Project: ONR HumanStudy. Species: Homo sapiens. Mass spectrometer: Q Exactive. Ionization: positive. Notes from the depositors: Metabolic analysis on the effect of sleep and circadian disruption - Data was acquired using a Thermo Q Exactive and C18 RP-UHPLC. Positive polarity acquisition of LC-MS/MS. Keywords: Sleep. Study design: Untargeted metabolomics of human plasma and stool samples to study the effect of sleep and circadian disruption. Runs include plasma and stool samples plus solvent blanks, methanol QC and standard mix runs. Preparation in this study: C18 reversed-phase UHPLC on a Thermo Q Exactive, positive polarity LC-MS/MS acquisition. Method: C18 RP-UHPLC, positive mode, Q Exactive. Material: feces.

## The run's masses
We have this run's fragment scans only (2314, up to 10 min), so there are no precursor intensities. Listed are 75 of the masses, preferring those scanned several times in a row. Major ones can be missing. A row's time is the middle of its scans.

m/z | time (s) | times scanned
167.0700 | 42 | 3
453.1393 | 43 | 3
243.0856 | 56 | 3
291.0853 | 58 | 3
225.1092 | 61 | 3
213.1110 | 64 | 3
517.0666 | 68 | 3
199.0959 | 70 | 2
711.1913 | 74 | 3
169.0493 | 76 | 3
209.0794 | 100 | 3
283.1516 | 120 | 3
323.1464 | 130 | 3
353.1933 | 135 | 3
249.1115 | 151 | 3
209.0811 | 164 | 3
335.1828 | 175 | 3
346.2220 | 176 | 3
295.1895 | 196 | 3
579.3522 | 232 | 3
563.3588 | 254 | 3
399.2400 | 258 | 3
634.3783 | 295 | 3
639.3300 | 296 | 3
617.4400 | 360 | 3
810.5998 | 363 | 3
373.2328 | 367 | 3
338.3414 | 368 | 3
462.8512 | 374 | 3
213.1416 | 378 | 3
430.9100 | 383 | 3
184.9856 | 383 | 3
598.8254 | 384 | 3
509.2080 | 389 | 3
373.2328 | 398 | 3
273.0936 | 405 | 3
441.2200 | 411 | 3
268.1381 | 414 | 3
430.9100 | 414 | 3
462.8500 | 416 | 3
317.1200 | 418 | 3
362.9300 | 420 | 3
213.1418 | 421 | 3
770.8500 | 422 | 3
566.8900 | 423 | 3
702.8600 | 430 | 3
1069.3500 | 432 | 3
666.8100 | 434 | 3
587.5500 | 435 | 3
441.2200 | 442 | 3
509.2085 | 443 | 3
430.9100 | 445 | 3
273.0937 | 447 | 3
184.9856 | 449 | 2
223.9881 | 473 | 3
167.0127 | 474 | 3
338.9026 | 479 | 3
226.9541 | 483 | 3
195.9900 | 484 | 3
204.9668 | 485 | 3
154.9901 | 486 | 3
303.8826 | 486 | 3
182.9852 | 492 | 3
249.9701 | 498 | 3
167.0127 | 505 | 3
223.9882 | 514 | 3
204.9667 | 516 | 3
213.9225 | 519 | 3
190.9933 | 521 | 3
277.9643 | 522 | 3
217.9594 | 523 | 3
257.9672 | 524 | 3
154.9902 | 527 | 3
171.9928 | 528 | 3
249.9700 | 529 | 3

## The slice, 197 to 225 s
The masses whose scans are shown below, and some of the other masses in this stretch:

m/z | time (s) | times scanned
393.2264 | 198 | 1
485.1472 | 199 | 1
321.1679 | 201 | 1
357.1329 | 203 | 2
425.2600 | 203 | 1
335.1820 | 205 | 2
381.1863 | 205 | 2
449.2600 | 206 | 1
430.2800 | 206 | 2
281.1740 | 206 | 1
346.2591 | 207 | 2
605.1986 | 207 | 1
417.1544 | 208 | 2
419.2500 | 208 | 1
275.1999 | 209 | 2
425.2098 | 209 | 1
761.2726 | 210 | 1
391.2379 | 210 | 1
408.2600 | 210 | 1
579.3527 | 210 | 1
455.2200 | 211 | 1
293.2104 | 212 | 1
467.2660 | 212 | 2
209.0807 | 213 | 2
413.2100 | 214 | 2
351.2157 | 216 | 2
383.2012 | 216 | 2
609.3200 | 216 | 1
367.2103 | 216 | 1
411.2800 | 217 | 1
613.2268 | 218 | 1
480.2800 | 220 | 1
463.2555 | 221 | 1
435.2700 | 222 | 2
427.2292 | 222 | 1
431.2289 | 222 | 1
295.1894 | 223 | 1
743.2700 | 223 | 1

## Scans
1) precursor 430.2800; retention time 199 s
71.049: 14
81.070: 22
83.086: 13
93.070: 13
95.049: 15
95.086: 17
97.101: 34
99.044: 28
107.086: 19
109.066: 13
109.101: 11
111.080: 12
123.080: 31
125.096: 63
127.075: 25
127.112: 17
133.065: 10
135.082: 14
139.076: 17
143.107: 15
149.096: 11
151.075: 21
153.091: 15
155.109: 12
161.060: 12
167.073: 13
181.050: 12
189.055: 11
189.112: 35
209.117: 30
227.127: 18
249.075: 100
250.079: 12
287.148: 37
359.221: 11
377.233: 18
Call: Ion C22H40NO7+, likely [M+NH4]+ of C22H36O7; structure open. Estimated probability 0.85.
Assigned peaks: 377.233 = C22H33O5+ loss of 2 H2O + NH3; 359.221 = C22H31O4+; 287.148 = C14H23O6+ loss of C8H17NO; 227.127 = C12H19O4+; 209.117 = C12H17O3+; 189.112 = C9H17O4+; 189.055 = C11H9O3+; 181.050 = C9H9O4+; 167.073 = C12H9N+•; 161.060 = C10H9O2+; 153.091 = C9H13O2+; 151.075 = C9H11O2+; 149.096 = C10H13O+; 143.107 = C8H15O2+; 139.076 = C8H11O2+; 133.065 = C9H9O+; 127.112 = C8H15O+; 127.075 = C7H11O2+; 111.080 = C7H11O+; 109.101 = C8H13+; 107.086 = C8H11+; 99.044 = C5H7O2+; 97.101 = C7H13+; 95.086 = C7H11+; 95.049 = C6H7O+; 93.070 = C7H9+; 83.086 = C6H11+; 81.070 = C6H9+; 71.049 = C4H7O+

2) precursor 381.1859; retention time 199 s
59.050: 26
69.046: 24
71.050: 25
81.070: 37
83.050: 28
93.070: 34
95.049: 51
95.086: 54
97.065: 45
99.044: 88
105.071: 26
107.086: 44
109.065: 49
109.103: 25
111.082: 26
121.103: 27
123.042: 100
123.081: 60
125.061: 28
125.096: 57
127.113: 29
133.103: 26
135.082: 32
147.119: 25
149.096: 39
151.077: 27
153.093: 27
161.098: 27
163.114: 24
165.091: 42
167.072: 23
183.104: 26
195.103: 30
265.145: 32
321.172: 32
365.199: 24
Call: Fragments with one fitting formula: 107.086 C8H11+, 105.071 C8H9+, 95.086 C7H11+, 93.070 C7H9+, 83.050 C5H7O+, 81.070 C6H9+, 71.050 C4H7O+, 69.046 C3H5N2+, 59.050 C3H7O+.

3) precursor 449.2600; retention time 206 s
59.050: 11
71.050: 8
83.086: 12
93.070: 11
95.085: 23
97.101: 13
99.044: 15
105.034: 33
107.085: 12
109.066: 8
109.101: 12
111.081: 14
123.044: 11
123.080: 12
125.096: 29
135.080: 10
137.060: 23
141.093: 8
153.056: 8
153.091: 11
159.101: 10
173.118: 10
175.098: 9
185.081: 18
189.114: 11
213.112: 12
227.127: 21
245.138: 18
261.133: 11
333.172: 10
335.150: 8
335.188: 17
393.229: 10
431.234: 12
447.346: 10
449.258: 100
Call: Fragments with one fitting formula: 109.101 C8H13+, 109.066 C7H9O+, 107.085 C8H11+, 97.101 C7H13+, 95.085 C7H11+, 93.070 C7H9+, 83.086 C6H11+, 71.050 C4H7O+, 59.050 C3H7O+.

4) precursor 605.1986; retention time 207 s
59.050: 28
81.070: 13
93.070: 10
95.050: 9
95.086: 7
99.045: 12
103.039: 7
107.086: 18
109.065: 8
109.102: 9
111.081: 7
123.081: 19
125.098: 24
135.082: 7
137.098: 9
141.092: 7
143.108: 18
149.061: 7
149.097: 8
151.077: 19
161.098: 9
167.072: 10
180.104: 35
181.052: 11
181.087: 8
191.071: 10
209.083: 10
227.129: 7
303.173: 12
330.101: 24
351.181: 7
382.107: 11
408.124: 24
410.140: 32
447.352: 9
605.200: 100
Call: Fragments with one fitting formula: 149.097 C10H13O+, 143.108 C8H15O2+, 141.092 C8H13O2+, 111.081 C7H11O+, 109.102 C8H13+, 109.065 C7H9O+, 107.086 C8H11+, 103.039 C4H7O3+, 99.045 C5H7O2+, 95.086 C7H11+, 95.050 C6H7O+, 93.070 C7H9+, 81.070 C6H9+, 59.050 C3H7O+.

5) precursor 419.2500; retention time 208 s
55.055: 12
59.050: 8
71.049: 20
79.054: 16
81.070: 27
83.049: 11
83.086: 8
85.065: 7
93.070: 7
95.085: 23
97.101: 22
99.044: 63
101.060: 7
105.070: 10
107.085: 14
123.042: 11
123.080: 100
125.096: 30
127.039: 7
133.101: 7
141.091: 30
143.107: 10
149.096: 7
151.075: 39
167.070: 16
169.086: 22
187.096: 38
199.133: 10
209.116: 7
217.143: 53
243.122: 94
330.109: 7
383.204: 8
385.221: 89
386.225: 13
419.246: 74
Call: Fragments with one fitting formula: 133.101 C10H13+, 107.085 C8H11+, 105.070 C8H9+, 97.101 C7H13+, 95.085 C7H11+, 93.070 C7H9+, 83.086 C6H11+, 81.070 C6H9+, 79.054 C6H7+, 59.050 C3H7O+, 55.055 C4H7+.

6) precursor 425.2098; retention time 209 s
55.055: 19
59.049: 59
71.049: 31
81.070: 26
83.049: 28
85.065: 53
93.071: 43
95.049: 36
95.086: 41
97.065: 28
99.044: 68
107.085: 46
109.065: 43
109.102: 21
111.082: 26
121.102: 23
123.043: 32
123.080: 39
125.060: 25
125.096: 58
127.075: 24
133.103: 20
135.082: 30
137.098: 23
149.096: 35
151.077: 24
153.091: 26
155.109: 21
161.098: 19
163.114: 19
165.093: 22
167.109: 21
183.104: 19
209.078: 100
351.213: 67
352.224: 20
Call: Fragments with one fitting formula: 111.082 C7H11O+, 109.102 C8H13+, 107.085 C8H11+, 95.086 C7H11+, 93.071 C7H9+, 81.070 C6H9+, 59.049 C3H7O+, 55.055 C4H7+.

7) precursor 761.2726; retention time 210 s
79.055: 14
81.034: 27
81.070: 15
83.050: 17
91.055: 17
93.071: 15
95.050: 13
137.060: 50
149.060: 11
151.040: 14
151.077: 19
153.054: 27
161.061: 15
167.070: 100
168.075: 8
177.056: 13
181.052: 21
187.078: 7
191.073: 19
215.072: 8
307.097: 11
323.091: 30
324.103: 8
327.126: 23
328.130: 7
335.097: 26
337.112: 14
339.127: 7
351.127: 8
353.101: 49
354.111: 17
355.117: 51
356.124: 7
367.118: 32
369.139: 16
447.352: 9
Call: Ion C41H45O14+, likely [M+H]+ of C41H44O14; structure open. Estimated probability 0.74.
Assigned peaks: 369.139 = C14H25O11+; 367.118 = C21H19O6+; 355.117 = C20H19O6+; 354.111 = C20H18O6+•; 353.101 = C20H17O6+; 351.127 = C14H23O10+; 339.127 = C13H23O10+; 337.112 = C13H21O10+; 335.097 = C13H19O10+; 327.126 = C12H23O10+; 323.091 = C19H15O5+; 307.097 = C19H15O4+; 167.070 = C9H11O3+; 161.061 = C10H9O2+; 153.054 = C8H9O3+; 151.040 = C8H7O3+; 149.060 = C9H9O2+; 137.060 = C8H9O2+; 95.050 = C6H7O+; 93.071 = C7H9+; 91.055 = C7H7+; 83.050 = C5H7O+; 81.070 = C6H9+; 81.034 = C5H5O+; 79.055 = C6H7+

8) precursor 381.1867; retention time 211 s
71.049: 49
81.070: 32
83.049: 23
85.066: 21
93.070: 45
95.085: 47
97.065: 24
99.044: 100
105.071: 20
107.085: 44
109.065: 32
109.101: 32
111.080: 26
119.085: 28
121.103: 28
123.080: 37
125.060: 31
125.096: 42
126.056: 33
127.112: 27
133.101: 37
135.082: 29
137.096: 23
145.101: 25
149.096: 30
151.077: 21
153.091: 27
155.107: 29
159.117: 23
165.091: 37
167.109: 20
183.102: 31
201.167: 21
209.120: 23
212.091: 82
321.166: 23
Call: Neutral losses: C2H4O2 to 321.166. Fragments with one fitting formula: 159.117 C12H15+, 145.101 C11H13+, 133.101 C10H13+, 119.085 C9H11+, 109.101 C8H13+, 107.085 C8H11+, 105.071 C8H9+, 95.085 C7H11+, 93.070 C7H9+, 85.066 C5H9O+, 81.070 C6H9+.

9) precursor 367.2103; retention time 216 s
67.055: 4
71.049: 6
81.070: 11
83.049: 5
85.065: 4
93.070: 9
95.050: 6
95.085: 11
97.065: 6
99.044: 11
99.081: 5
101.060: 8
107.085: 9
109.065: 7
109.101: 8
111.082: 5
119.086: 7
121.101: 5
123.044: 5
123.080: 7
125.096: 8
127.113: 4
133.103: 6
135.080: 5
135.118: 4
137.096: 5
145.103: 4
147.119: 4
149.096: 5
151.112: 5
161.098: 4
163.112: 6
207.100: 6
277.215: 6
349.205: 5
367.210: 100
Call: Ion formula probably C20H31O6+. Estimated probability 0.67.
Assigned peaks: 367.210 = C20H31O6+ (precursor); 277.215 = C18H29O2+ loss of C2H2O4; 163.112 = C11H15O+; 151.112 = C10H15O+; 149.096 = C10H13O+; 137.096 = C9H13O+; 123.044 = C7H7O2+; 121.101 = C9H13+; 119.086 = C9H11+; 111.082 = C7H11O+; 109.101 = C8H13+; 109.065 = C7H9O+; 107.085 = C8H11+; 101.060 = C5H9O2+; 99.081 = C6H11O+; 99.044 = C5H7O2+; 97.065 = C6H9O+; 95.085 = C7H11+; 95.050 = C6H7O+; 93.070 = C7H9+; 85.065 = C5H9O+; 83.049 = C5H7O+; 81.070 = C6H9+; 71.049 = C4H7O+; 67.055 = C5H7+

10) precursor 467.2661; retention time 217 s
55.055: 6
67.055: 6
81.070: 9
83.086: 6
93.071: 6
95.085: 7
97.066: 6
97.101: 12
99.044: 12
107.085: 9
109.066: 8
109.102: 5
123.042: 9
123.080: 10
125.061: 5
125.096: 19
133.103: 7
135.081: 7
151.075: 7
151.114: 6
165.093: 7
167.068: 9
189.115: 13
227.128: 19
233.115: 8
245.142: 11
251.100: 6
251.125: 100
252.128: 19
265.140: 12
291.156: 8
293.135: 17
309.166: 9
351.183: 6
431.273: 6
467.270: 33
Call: Fragments with one fitting formula: 109.102 C8H13+, 107.085 C8H11+, 97.101 C7H13+, 97.066 C6H9O+, 95.085 C7H11+, 93.071 C7H9+, 83.086 C6H11+, 81.070 C6H9+, 67.055 C5H7+, 55.055 C4H7+.

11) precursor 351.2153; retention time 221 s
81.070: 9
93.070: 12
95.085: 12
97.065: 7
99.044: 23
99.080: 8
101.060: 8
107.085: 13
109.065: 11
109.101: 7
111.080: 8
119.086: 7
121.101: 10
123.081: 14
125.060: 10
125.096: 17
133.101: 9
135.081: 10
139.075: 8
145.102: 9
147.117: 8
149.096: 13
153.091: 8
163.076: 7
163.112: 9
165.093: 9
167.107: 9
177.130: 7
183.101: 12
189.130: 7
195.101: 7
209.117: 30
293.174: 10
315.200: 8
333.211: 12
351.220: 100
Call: Ranked ion formulas (unconfirmed): C20H31O5+ 0.50. Assuming C20H31O5+: fragment formulas: 293.174 C17H25O4+, 209.117 C12H17O3+, 195.101 C11H15O3+, 183.101 C10H15O3+, 167.107 C10H15O2+, 163.112 C11H15O+, 163.076 C10H11O2+, 153.091 C9H13O2+, 149.096 C10H13O+, 147.117 C11H15+, 145.102 C11H13+, 139.075 C8H11O2+, 133.101 C10H13+, 125.060 C7H9O2+, 121.101 C9H13+, 119.086 C9H11+, 111.080 C7H11O+, 109.101 C8H13+, 109.065 C7H9O+, 107.085 C8H11+, 101.060 C5H9O2+, 99.080 C6H11O+, 99.044 C5H7O2+, 97.065 C6H9O+, 95.085 C7H11+, 93.070 C7H9+, 81.070 C6H9+.

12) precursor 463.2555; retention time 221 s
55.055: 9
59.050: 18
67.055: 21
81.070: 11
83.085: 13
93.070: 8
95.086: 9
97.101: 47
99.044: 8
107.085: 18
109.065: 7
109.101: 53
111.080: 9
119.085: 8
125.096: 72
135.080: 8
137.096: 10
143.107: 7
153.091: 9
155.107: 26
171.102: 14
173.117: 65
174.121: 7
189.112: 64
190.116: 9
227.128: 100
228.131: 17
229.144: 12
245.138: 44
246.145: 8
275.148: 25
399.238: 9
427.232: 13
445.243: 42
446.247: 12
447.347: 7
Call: Neutral losses: H2O to 445.243, 2 H2O to 427.232. Ranked ion formulas (unconfirmed): C22H39O10+ 0.70; C23H35N4O6+ 0.27. The first would be C22H38O10 as [M+H]+. Assuming C22H39O10+: assigned product ions: 445.243 C22H37O9+, 427.232 C22H35O8+, 399.238 C21H35O7+, 275.148 C13H23O6+, 245.138 C12H21O5+, 229.144 C12H21O4+, 227.128 C12H19O4+, 189.112 C9H17O4+, 173.117 C9H17O3+, 171.102 C9H15O3+, 155.107 C9H15O2+, 153.091 C9H13O2+, 143.107 C8H15O2+, 137.096 C9H13O+, 119.085 C9H11+, 111.080 C7H11O+, 109.101 C8H13+, 109.065 C7H9O+, 107.085 C8H11+, 99.044 C5H7O2+, 97.101 C7H13+, 95.086 C7H11+, 93.070 C7H9+, 83.085 C6H11+, 81.070 C6H9+, 67.055 C5H7+, 59.050 C3H7O+, 55.055 C4H7+.

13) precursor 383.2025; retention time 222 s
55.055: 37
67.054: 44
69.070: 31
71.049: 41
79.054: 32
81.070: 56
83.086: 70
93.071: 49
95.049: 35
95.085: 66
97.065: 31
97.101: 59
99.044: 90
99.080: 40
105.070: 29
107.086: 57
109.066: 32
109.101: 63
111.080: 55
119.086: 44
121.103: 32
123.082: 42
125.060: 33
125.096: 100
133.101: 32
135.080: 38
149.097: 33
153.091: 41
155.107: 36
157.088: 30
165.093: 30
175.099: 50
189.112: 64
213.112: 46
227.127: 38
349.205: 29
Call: Fragments with one fitting formula: 133.101 C10H13+, 119.086 C9H11+, 109.101 C8H13+, 107.086 C8H11+, 105.070 C8H9+, 97.101 C7H13+, 95.085 C7H11+, 93.071 C7H9+, 83.086 C6H11+, 81.070 C6H9+, 79.054 C6H7+, 69.070 C5H9+, 67.054 C5H7+, 55.055 C4H7+.

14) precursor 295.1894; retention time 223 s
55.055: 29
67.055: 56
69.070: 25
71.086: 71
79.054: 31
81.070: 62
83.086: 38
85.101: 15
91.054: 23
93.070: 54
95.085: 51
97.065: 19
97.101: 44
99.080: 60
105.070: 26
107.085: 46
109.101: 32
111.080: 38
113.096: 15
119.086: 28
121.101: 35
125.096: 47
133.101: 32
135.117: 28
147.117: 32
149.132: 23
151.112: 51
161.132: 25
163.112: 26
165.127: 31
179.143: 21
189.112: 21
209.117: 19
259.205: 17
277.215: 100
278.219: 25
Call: Ion formula probably C17H27O4+. Estimated probability 0.73.
Assigned peaks: 209.117 = C12H17O3+ loss of C5H10O; 189.112 = C9H17O4+ loss of C8H10; 179.143 = C12H19O+ loss of C5H8O3; 165.127 = C11H17O+ loss of C6H10O3; 163.112 = C11H15O+ loss of C6H12O3; 161.132 = C12H17+ loss of C5H10O4; 151.112 = C10H15O+ loss of C7H12O3; 149.132 = C11H17+ loss of C6H10O4; 147.117 = C11H15+ loss of C6H12O4; 135.117 = C10H15+ loss of C7H12O4; 133.101 = C10H13+ loss of C7H14O4; 121.101 = C9H13+ loss of C8H14O4; 119.086 = C9H11+ loss of C8H16O4; 113.096 = C7H13O+ loss of C10H14O3; 111.080 = C7H11O+ loss of C10H16O3; 109.101 = C8H13+ loss of C9H14O4; 107.085 = C8H11+ loss of C9H16O4; 105.070 = C8H9+ loss of C9H18O4; 99.080 = C6H11O+ loss of C11H16O3; 97.101 = C7H13+ loss of C10H14O4; 97.065 = C6H9O+ loss of C11H18O3; 95.085 = C7H11+; 93.070 = C7H9+; 91.054 = C7H7+; 85.101 = C6H13+; 83.086 = C6H11+; 81.070 = C6H9+; 79.054 = C6H7+; 71.086 = C5H11+; 69.070 = C5H9+; 67.055 = C5H7+; 55.055 = C4H7+

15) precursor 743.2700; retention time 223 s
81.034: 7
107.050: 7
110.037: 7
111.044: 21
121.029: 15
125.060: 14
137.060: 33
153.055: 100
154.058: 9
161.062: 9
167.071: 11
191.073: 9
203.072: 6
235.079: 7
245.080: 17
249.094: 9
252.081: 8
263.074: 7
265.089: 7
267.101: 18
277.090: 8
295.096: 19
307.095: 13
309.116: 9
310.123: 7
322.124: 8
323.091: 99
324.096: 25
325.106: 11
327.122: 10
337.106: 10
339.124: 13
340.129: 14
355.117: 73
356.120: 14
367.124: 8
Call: Ion formula probably C41H43O13+. Another ion of the same compound would help confirm this. Estimated probability 0.75.
Assigned peaks: 367.124 = C14H23O11+; 355.117 = C20H19O6+; 340.129 = C20H20O5+•; 339.124 = C20H19O5+; 337.106 = C20H17O5+; 327.122 = C19H19O5+; 325.106 = C19H17O5+; 323.091 = C19H15O5+; 309.116 = C12H21O9+; 307.095 = C19H15O4+; 295.096 = C18H15O4+; 277.090 = C11H17O8+; 267.101 = C17H15O3+; 245.080 = C14H13O4+; 167.071 = C9H11O3+; 153.055 = C8H9O3+; 137.060 = C8H9O2+; 125.060 = C7H9O2+; 121.029 = C7H5O2+; 111.044 = C6H7O2+; 107.050 = C7H7O+; 81.034 = C5H5O+

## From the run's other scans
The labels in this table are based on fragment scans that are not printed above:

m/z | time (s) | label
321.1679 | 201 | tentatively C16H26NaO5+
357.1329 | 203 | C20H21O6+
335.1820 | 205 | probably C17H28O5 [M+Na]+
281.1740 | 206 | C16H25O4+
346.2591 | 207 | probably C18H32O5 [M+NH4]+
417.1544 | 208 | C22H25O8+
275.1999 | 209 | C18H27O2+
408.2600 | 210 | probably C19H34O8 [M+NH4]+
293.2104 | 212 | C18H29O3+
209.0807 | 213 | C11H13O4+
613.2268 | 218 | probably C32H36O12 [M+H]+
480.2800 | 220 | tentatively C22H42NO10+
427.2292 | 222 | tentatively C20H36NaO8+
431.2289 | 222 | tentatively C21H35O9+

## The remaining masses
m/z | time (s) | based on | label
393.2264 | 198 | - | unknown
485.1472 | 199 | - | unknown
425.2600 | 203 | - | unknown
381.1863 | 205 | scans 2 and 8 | unknown
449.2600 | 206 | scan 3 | unknown
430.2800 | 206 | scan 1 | probably C22H36O7 [M+NH4]+
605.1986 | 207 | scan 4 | unknown
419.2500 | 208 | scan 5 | unknown
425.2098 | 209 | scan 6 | unknown
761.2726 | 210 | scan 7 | probably C41H44O14 [M+H]+
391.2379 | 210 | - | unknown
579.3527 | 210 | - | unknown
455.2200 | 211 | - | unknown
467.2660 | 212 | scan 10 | unknown
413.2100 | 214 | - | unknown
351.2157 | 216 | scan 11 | unknown
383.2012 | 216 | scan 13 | unknown
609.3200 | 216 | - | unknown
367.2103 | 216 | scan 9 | tentatively C20H31O6+
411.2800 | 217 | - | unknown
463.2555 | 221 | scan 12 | unknown
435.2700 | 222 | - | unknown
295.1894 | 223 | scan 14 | tentatively C17H27O4+
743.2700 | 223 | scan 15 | tentatively C41H43O13+